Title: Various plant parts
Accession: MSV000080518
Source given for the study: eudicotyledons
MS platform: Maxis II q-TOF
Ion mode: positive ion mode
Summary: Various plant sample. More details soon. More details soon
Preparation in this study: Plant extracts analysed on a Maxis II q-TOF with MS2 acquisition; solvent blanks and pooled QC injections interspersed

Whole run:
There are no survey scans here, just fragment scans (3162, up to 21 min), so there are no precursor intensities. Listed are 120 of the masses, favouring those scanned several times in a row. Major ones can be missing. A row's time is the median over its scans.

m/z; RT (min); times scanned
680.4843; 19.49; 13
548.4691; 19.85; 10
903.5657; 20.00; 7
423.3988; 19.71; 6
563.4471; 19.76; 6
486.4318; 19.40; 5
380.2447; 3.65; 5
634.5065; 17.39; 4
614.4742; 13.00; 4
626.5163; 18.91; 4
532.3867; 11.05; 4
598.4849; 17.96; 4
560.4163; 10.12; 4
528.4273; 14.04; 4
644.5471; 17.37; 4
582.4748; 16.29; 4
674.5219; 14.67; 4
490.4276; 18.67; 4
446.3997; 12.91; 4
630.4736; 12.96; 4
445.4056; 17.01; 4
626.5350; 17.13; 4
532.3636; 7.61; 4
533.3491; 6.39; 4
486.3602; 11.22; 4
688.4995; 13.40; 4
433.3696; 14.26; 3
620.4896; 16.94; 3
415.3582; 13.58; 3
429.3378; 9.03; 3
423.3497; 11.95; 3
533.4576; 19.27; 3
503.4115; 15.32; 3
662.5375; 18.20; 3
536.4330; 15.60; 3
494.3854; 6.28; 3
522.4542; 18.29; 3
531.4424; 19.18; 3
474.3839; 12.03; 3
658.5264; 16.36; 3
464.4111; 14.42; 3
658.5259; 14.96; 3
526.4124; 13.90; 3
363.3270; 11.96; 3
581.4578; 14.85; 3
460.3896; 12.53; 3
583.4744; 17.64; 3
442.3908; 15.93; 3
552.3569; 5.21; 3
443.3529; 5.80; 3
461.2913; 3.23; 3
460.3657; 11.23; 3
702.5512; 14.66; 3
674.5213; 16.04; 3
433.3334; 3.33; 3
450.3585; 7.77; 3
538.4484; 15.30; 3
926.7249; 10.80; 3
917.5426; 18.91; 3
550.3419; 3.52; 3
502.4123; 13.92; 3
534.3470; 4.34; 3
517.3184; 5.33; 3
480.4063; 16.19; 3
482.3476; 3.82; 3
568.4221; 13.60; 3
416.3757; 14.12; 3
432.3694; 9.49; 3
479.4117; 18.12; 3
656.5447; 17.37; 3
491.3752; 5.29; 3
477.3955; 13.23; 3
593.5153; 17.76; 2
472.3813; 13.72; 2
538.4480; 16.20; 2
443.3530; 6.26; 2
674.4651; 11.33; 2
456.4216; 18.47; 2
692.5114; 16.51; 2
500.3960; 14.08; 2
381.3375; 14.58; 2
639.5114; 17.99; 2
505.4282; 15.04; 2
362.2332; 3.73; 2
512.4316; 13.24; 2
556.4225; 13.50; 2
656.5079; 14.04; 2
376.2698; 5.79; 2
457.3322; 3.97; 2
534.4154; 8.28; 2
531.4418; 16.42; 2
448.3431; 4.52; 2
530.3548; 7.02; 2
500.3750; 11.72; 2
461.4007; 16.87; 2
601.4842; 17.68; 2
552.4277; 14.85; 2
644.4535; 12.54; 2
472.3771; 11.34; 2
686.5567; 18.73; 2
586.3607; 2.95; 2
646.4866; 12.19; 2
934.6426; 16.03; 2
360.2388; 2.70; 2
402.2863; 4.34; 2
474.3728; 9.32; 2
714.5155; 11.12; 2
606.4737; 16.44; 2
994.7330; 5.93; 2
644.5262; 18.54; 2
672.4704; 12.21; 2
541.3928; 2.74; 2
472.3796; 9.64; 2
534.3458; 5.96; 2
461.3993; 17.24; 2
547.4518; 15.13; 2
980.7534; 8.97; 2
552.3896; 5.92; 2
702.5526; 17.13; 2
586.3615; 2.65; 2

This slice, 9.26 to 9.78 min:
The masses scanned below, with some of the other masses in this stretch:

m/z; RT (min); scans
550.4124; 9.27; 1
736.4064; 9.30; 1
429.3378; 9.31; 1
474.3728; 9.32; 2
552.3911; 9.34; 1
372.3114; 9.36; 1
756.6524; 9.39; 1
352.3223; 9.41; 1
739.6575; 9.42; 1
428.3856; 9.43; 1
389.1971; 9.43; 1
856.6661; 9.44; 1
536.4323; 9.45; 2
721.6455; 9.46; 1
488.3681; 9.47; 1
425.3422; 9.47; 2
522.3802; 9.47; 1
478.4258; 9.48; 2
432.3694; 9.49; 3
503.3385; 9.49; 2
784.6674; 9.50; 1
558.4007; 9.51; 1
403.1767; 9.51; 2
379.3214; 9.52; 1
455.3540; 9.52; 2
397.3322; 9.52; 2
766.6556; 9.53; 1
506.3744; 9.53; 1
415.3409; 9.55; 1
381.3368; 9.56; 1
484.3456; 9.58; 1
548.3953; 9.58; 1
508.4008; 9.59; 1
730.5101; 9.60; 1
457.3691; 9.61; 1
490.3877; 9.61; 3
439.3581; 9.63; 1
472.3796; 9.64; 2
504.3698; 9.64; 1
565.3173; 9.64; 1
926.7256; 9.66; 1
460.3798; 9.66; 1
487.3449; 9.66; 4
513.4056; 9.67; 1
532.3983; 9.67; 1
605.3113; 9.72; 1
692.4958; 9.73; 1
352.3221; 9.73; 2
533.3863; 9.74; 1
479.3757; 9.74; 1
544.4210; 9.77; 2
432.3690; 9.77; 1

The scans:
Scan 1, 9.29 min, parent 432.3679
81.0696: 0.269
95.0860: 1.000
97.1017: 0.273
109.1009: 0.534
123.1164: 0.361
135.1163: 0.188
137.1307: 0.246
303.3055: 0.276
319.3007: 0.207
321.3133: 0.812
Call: Ion C24H50NO5+, likely [M+NH4]+ of C24H46O5; structure open.
Peak formulas, by exact mass:
- 81.0696: C6H9+
- 95.0860: C7H11+
- 97.1017: C7H13+
- 109.1009: C8H13+
- 303.3055: C22H39+
- 319.3007: C22H39O+

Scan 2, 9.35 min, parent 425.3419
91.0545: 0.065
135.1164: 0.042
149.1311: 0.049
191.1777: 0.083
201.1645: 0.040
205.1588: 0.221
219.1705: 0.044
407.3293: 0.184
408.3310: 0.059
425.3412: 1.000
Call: Ion formula probably C29H45O2+. Possibly formed in the source.

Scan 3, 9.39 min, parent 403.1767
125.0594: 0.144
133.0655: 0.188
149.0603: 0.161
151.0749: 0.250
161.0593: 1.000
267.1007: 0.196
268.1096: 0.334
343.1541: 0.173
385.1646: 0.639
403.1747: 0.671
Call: Ion C22H27O7+, likely [M+H]+ of C22H26O7; structure open.
Peak formulas, by exact mass:
- 125.0594: C7H9O2+
- 133.0655: C9H9O+
- 149.0603: C9H9O2+
- 151.0749: C9H11O2+
- 161.0593: C10H9O2+
- 268.1096: C17H16O3+•
- 343.1541: C20H23O5+ (C2H4O2 lost)
- 385.1646: C22H25O6+ (H2O lost)
- 403.1747: C22H27O7+ precursor

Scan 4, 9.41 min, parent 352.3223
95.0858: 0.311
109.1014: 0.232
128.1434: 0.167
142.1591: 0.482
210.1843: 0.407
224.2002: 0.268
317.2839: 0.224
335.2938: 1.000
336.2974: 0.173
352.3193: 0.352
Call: Composition C22H42NO2+; not identified further.
Peak formulas, by exact mass:
- 95.0858: C7H11+
- 109.1014: C8H13+
- 128.1434: C8H18N+
- 142.1591: C9H20N+
- 317.2839: C22H37O+ (H2O + NH3 lost)
- 335.2938: C22H39O2+ (NH3 lost)
- 352.3193: C22H42NO2+ precursor

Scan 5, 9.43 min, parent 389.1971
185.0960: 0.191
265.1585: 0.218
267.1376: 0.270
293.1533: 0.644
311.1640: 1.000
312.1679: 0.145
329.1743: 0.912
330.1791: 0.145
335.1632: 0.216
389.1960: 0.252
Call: Ion C22H29O6+, likely [M+H]+ of C22H28O6; structure open. Class: Prenol lipids.
Peak formulas, by exact mass:
- 185.0960: C13H13O+
- 265.1585: C19H21O+ (C3H8O5 lost)
- 267.1376: C18H19O2+ (C4H10O4 lost)
- 293.1533: C20H21O2+
- 311.1640: C20H23O3+ (C2H6O3 lost)
- 329.1743: C20H25O4+ (C2H4O2 lost)
- 389.1960: C22H29O6+ precursor

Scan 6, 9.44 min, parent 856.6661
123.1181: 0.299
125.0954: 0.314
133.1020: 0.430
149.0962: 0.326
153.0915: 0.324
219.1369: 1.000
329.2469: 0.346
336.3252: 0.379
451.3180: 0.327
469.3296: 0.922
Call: Not annotated.

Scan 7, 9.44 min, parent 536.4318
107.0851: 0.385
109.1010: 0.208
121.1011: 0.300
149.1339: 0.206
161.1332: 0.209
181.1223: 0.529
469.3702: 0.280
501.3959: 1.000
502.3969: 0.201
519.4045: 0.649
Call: Ion C32H58NO5+, likely [M+NH4]+ of C32H54O5; structure open.
Peak formulas, by exact mass:
- 107.0851: C8H11+
- 109.1010: C8H13+
- 181.1223: C11H17O2+
- 469.3702: C31H49O3+
- 501.3959: C32H53O4+ (H2O + NH3 lost)
- 519.4045: C32H55O5+ (NH3 lost)

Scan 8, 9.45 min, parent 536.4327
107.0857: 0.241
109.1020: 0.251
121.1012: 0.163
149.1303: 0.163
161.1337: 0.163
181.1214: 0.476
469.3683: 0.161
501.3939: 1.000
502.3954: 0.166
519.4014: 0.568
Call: Ion C32H58NO5+, likely [M+NH4]+ of C32H54O5; structure open.
Peak formulas, by exact mass:
- 107.0857: C8H11+
- 109.1020: C8H13+
- 469.3683: C31H49O3+
- 501.3939: C32H53O4+ (H2O + NH3 lost)

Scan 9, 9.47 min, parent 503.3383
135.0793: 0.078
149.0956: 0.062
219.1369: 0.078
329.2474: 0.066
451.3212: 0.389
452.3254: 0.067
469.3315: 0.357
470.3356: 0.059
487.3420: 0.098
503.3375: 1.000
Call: Ion formula probably C30H47O6+.

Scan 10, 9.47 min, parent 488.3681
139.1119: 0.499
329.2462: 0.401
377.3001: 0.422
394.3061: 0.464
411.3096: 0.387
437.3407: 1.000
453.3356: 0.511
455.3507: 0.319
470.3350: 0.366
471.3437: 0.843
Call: Formula candidates: C25H50N3O6+ 0.54. Under C25H50N3O6+: assigned ions: 471.3437 C25H47N2O6+, 453.3356 C25H45N2O5+, 411.3096 C24H43O5+, 394.3061 C22H40N3O3+, 377.3001 C19H41N2O5+, 329.2462 C17H33N2O4+, 139.1119 C9H15O+. Mass differences fit NH3 to 471.3437.

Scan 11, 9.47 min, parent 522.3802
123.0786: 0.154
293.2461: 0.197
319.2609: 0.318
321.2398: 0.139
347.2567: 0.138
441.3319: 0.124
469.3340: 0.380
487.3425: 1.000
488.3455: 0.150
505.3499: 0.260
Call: Composition C30H52NO6+; not identified further. This scan alone may not settle the call.

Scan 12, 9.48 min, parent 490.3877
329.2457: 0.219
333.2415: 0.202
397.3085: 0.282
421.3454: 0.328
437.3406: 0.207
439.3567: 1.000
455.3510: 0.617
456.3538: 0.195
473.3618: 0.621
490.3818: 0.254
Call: Ion C30H52NO4+, likely [M+NH4]+ of C30H48O4; structure open.

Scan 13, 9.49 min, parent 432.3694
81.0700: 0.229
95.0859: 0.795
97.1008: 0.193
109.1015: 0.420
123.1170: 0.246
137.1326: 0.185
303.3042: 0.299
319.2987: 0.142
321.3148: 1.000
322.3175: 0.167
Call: Ion C24H50NO5+, likely [M+NH4]+ of C24H46O5; structure open. Class: Fatty Acyls.
Peak formulas, by exact mass:
- 81.0700: C6H9+
- 95.0859: C7H11+
- 97.1008: C7H13+
- 109.1015: C8H13+
- 137.1326: C10H17+
- 303.3042: C22H39+
- 319.2987: C22H39O+
- 321.3148: C22H41O+

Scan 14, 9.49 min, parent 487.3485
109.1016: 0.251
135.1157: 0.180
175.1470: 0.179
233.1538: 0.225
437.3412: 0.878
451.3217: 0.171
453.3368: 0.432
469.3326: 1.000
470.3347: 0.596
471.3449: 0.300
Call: Fragments with one fitting formula: 109.1016 C8H13+.

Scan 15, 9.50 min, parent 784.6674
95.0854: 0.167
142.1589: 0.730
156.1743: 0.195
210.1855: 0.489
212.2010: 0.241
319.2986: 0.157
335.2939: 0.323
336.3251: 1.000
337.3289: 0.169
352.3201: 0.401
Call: Fragments with one fitting formula: 156.1743 C10H22N+, 142.1589 C9H20N+, 95.0854 C7H11+.

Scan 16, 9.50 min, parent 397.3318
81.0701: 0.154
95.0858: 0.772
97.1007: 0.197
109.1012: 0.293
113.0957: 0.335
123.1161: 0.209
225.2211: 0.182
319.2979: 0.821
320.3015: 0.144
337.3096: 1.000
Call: This mass peaks at the same time as that of scan 1, and together they fit one molecule, C24H46O5, as [M+NH4]+ there and [M+H-H2O]+ here. That would make the ion C24H45O4+.
Peak formulas, by exact mass:
- 81.0701: C6H9+
- 95.0858: C7H11+
- 97.1007: C7H13+
- 109.1012: C8H13+
- 113.0957: C7H13O+
- 225.2211: C15H29O+ (C9H16O3 lost)
- 337.3096: C22H41O2+ (C2H4O2 lost)

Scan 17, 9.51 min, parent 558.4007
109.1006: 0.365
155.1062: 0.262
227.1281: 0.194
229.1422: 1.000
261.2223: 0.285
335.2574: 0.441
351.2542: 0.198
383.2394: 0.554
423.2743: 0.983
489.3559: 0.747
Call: No confident match or formula.

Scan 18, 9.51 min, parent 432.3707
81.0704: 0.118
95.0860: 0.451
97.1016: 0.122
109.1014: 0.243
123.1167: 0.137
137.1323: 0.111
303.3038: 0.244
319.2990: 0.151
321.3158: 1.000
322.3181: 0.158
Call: Ion C24H50NO5+, likely [M+NH4]+ of C24H46O5; structure open. Class: Fatty Acyls.
Peak formulas, by exact mass:
- 81.0704: C6H9+
- 95.0860: C7H11+
- 97.1016: C7H13+
- 109.1014: C8H13+
- 137.1323: C10H17+
- 303.3038: C22H39+
- 319.2990: C22H39O+
- 321.3158: C22H41O+

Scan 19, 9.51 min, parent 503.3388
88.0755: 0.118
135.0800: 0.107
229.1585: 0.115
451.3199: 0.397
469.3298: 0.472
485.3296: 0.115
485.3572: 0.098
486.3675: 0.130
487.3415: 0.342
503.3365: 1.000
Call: Ion formula probably C30H47O6+.

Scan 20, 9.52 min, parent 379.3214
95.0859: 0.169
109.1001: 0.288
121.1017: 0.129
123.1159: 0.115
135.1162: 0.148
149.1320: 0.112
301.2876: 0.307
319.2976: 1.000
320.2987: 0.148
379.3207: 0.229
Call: This mass peaks at the same time as that of scan 1, and together they fit one molecule, C24H46O5, as [M+NH4]+ there and [M+H-2H2O]+ here. So this ion is probably C24H43O3+.

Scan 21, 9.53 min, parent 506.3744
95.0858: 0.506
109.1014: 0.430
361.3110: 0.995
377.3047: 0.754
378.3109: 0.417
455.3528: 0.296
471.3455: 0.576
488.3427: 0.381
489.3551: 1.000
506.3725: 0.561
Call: Fragments with one fitting formula: 109.1014 C8H13+, 95.0858 C7H11+.

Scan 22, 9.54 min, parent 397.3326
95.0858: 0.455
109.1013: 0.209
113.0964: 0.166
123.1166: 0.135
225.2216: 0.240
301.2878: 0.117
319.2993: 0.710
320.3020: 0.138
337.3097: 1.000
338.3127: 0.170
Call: This mass peaks at the same time as that of scan 1, and the two masses fit one molecule, C24H46O5, as [M+NH4]+ there and [M+H-H2O]+ here. So this ion is probably C24H45O4+.
Peak formulas, by exact mass:
- 95.0858: C7H11+
- 109.1013: C8H13+
- 113.0964: C7H13O+
- 225.2216: C15H29O+ (C9H16O3 lost)
- 319.2993: C22H39O+ (C2H6O3 lost)
- 337.3097: C22H41O2+ (C2H4O2 lost)

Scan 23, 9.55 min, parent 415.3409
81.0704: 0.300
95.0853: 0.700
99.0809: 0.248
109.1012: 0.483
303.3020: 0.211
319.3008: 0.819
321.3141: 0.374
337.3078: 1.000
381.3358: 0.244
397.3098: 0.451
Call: This mass peaks at the same time as that of scan 1, and the two masses fit one molecule, C24H46O5, as [M+NH4]+ there and [M+H]+ here. Without that clue: Fragments with one fitting formula: 109.1012 C8H13+, 95.0853 C7H11+, 81.0704 C6H9+.

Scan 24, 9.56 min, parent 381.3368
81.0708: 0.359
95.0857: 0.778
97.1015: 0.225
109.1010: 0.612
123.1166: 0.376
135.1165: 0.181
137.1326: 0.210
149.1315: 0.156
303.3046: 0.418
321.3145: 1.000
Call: Ion formula probably C24H45O3+.
Peak formulas, by exact mass:
- 81.0708: C6H9+
- 95.0857: C7H11+
- 97.1015: C7H13+
- 109.1010: C8H13+
- 137.1326: C10H17+
- 303.3046: C22H39+ (C2H6O3 lost)
- 321.3145: C22H41O+ (C2H4O2 lost)

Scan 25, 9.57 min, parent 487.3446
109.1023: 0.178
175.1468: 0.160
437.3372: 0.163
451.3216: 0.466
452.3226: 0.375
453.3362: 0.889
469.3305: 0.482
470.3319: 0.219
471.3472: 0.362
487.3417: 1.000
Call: Ion formula probably C30H47O5+. This scan alone may not settle the call.

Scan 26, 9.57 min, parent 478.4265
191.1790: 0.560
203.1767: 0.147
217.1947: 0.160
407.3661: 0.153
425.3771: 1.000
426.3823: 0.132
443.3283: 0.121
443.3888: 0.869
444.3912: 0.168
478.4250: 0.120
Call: Tentatively Cabraleadiol, CC(C)(O)C1CCC(C)(C2CCC3(C)C2CCC2C4(C)CCC(O)C(C)(C)C4CCC23C)O1 or a related isomer (C30H52O3, [M+NH4]+).
Peak formulas, by exact mass:
- 191.1790: C14H23+
- 217.1947: C16H25+
- 407.3661: C30H47+
- 425.3771: C30H49O+ (2 H2O + NH3 lost)
- 443.3888: C30H51O2+ (H2O + NH3 lost)
- 478.4250: C30H56NO3+ precursor
Ranked candidates for C30H52O3 [M+NH4]+:
- Cabraleadiol, CC(C)(O)C1CCC(C)(C2CCC3(C)C2CCC2C4(C)CCC(O)C(C)(C)C4CCC23C)O1 (18%)
- C=C(CCC(O)C(C)(C)O)C1CCC2(C)C1CCC1C3(C)CCC(O)C(C)(C)C3CCC12C (4%)
- Protopanaxadiol, CC(C)=CCCC(C)(O)C1CCC2(C)C1C(O)CC1C3(C)CCC(O)C(C)(C)C3CCC12C (3%)
- something else (75%)

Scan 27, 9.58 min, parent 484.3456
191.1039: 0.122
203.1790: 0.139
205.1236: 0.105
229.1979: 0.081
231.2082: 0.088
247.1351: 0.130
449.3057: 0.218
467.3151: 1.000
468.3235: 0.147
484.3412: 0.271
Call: Ion formula probably C30H46NO4+. This ion alone may not settle the call.
Peak formulas, by exact mass:
- 203.1790: C15H23+
- 205.1236: C13H17O2+
- 247.1351: C15H19O3+
- 449.3057: C30H41O3+ (H2O + NH3 lost)
- 467.3151: C30H43O4+ (NH3 lost)
- 468.3235: C30H44O4+•
- 484.3412: C30H46NO4+ precursor

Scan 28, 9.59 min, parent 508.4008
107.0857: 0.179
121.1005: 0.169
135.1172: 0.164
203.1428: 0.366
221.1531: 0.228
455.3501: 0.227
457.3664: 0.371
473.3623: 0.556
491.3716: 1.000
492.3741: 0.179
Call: Ion C30H54NO5+, likely [M+NH4]+ of C30H50O5; structure open.

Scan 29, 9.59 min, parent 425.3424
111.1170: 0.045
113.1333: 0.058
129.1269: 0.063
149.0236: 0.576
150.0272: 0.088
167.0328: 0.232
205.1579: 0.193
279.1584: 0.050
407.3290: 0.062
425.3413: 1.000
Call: Ion formula probably C29H45O2+.

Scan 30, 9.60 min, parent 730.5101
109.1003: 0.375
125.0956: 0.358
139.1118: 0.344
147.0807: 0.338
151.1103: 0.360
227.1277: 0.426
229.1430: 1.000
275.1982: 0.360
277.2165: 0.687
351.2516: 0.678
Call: Unassigned.

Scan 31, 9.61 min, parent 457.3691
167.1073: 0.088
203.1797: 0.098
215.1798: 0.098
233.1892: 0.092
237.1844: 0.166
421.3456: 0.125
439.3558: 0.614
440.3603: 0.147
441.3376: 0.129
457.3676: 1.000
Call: Ion C30H49O3+, likely [M+H]+ of C30H48O3; structure open.
Peak formulas, by exact mass:
- 167.1073: C10H15O2+
- 203.1797: C15H23+
- 215.1798: C16H23+
- 237.1844: C15H25O2+
- 421.3456: C30H45O+ (2 H2O lost)
- 441.3376: C29H45O3+ (CH4 lost)
- 457.3676: C30H49O3+ precursor

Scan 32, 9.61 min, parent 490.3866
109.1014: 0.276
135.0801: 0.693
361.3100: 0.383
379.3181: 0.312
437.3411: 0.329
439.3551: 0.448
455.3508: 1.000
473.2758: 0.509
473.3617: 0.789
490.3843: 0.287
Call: Ion C30H52NO4+, likely [M+NH4]+ of C30H48O4; structure open.
Peak formulas, by exact mass:
- 109.1014: C8H13+
- 135.0801: C9H11O+
- 361.3100: C24H41O2+ (C6H11NO2 lost)
- 437.3411: C30H45O2+ (2 H2O + NH3 lost)
- 455.3508: C30H47O3+ (H2O + NH3 lost)
- 473.3617: C30H49O4+ (NH3 lost)

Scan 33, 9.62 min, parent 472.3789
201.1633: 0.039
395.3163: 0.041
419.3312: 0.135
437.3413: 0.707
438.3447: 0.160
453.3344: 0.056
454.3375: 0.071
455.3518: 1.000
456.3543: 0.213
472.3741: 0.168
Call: Ion C30H50NO3+, likely [M+NH4]+ of C30H46O3; structure open.
Peak formulas, by exact mass:
- 419.3312: C30H43O+ (2 H2O + NH3 lost)
- 437.3413: C30H45O2+ (H2O + NH3 lost)
- 455.3518: C30H47O3+ (NH3 lost)

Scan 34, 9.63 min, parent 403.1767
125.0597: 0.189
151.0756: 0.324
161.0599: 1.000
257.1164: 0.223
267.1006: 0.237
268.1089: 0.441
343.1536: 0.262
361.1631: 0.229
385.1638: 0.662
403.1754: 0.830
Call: Ion C22H27O7+, likely [M+H]+ of C22H26O7; structure open.
Peak formulas, by exact mass:
- 125.0597: C7H9O2+
- 151.0756: C9H11O2+
- 161.0599: C10H9O2+
- 268.1089: C17H16O3+•
- 343.1536: C20H23O5+ (C2H4O2 lost)
- 385.1638: C22H25O6+ (H2O lost)
- 403.1754: C22H27O7+ precursor

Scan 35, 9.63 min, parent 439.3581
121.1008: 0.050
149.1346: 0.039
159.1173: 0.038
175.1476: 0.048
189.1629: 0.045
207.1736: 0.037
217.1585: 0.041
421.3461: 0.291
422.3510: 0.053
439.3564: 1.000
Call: Composition C30H47O2+; not identified further.
Peak formulas, by exact mass:
- 217.1585: C15H21O+
- 421.3461: C30H45O+ (H2O lost)
- 439.3564: C30H47O2+ precursor

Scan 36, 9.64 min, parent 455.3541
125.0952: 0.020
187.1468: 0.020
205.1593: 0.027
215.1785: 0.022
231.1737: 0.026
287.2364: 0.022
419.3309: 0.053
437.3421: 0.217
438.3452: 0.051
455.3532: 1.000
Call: Composition C30H47O3+; not identified further.
Peak formulas, by exact mass:
- 205.1593: C14H21O+
- 231.1737: C16H23O+
- 287.2364: C20H31O+ (C10H16O2 lost)
- 419.3309: C30H43O+ (2 H2O lost)
- 437.3421: C30H45O2+ (H2O lost)
- 455.3532: C30H47O3+ precursor

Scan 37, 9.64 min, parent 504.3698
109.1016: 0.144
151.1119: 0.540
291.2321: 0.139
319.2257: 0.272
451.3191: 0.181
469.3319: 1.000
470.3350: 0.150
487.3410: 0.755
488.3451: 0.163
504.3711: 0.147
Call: Ion C30H50NO5+, likely [M+NH4]+ of C30H46O5; structure open.
Peak formulas, by exact mass:
- 109.1016: C8H13+
- 151.1119: C10H15O+
- 291.2321: C19H31O2+
- 469.3319: C30H45O4+ (H2O + NH3 lost)
- 487.3410: C30H47O5+ (NH3 lost)
- 504.3711: C30H50NO5+ precursor

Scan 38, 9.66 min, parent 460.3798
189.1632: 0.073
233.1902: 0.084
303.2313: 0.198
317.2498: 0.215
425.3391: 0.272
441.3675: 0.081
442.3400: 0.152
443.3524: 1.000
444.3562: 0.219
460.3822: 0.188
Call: Ion C29H50NO3+, likely [M+NH4]+ of C29H46O3; structure open. This scan alone may not settle the call.
Peak formulas, by exact mass:
- 233.1902: C16H25O+
- 303.2313: C20H31O2+ (C9H19NO lost)
- 317.2498: C21H33O2+ (C8H17NO lost)
- 443.3524: C29H47O3+ (NH3 lost)
- 460.3822: C29H50NO3+ precursor

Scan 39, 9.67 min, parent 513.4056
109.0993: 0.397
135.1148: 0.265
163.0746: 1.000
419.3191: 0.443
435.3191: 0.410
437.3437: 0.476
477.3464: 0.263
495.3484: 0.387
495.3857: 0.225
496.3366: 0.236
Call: Composition C32H53N2O3+; not identified further. This ion alone may not settle the call.

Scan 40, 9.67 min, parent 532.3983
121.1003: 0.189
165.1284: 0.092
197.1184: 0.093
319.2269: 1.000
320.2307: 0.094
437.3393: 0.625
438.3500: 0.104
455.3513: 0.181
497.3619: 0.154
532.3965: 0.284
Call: Ion C32H54NO5+, likely [M+NH4]+ of C32H50O5; structure open.
Peak formulas, by exact mass:
- 165.1284: C11H17O+
- 197.1184: C11H17O3+
- 319.2269: C20H31O3+
- 438.3500: C30H46O2+•
- 455.3513: C30H47O3+ (C2H7NO2 lost)
- 497.3619: C32H49O4+ (H2O + NH3 lost)
- 532.3965: C32H54NO5+ precursor

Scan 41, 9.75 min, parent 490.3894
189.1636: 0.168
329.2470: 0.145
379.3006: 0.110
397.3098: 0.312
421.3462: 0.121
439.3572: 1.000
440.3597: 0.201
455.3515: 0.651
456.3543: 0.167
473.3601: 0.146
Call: Ion formula probably C30H52NO4+.

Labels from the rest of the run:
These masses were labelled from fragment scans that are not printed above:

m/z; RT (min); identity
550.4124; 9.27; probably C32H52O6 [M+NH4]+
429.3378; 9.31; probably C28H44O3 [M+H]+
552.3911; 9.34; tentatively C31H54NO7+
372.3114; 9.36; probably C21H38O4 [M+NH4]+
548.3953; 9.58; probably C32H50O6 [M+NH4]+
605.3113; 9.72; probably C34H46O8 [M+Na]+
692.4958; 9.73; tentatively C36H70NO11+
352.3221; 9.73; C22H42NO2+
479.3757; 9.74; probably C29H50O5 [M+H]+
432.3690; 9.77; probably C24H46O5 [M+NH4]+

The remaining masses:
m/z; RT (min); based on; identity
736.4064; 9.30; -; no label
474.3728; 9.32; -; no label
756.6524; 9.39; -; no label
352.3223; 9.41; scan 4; C22H42NO2+
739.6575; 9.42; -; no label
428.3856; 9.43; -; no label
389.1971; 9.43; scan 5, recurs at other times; probably C22H28O6 [M+H]+ (perhaps background, or a peak's tail)
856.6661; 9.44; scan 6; no label
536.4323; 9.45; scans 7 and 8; probably C32H54O5 [M+NH4]+
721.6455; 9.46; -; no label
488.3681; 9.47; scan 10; no label
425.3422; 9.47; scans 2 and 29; tentatively C29H45O2+
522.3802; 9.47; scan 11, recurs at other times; probably C30H52NO6+ (perhaps background, or a peak's tail)
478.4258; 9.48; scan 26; tentatively Cabraleadiol or an isomer, C30H52O3 [M+NH4]+
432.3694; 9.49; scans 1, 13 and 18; probably C24H46O5 [M+NH4]+
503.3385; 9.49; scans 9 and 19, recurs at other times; tentatively C30H47O6+ (perhaps background, or a peak's tail)
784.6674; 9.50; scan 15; no label
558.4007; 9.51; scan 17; no label
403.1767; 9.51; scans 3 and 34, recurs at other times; probably C22H26O7 [M+H]+ (perhaps background, or a peak's tail)
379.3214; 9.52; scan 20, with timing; probably [M+H-2H2O]+ of the molecule that gives 432.3694 (C24H46O5)
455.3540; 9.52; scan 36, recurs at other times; C30H47O3+ (perhaps background, or a peak's tail)
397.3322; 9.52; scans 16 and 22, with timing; probably [M+H-H2O]+ of the molecule that gives 432.3694 (C24H46O5)
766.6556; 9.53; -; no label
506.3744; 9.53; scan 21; no label
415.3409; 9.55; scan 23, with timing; probably [M+H]+ of the molecule that gives 432.3694 (C24H46O5)
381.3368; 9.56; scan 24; tentatively C24H45O3+
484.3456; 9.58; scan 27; tentatively C30H46NO4+
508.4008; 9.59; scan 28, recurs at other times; probably C30H50O5 [M+NH4]+ (perhaps background, or a peak's tail)
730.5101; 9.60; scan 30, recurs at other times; no label (perhaps background, or a peak's tail)
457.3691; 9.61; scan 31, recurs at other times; probably C30H48O3 [M+H]+ (perhaps background, or a peak's tail)
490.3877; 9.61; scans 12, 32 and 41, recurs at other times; probably C30H48O4 [M+NH4]+ (perhaps background, or a peak's tail)
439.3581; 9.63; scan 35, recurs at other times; C30H47O2+ (perhaps background, or a peak's tail)
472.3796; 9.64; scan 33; probably C30H46O3 [M+NH4]+
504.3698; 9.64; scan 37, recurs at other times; probably C30H46O5 [M+NH4]+ (perhaps background, or a peak's tail)
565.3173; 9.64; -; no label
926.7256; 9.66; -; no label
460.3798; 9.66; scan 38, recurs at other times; probably C29H46O3 [M+NH4]+ (perhaps background, or a peak's tail)
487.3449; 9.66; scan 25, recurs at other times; tentatively C30H47O5+ (perhaps background, or a peak's tail)
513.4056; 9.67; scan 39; probably C32H53N2O3+
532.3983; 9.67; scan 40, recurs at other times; probably C32H50O5 [M+NH4]+ (perhaps background, or a peak's tail)
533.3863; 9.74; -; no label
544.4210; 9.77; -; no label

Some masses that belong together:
- At 9.49 min, 4 masses probably come from one molecule, C24H46O5: 432.3694 [M+NH4]+, 415.3409 [M+H]+, 397.3322 [M+H-H2O]+ and 379.3214 [M+H-2H2O]+.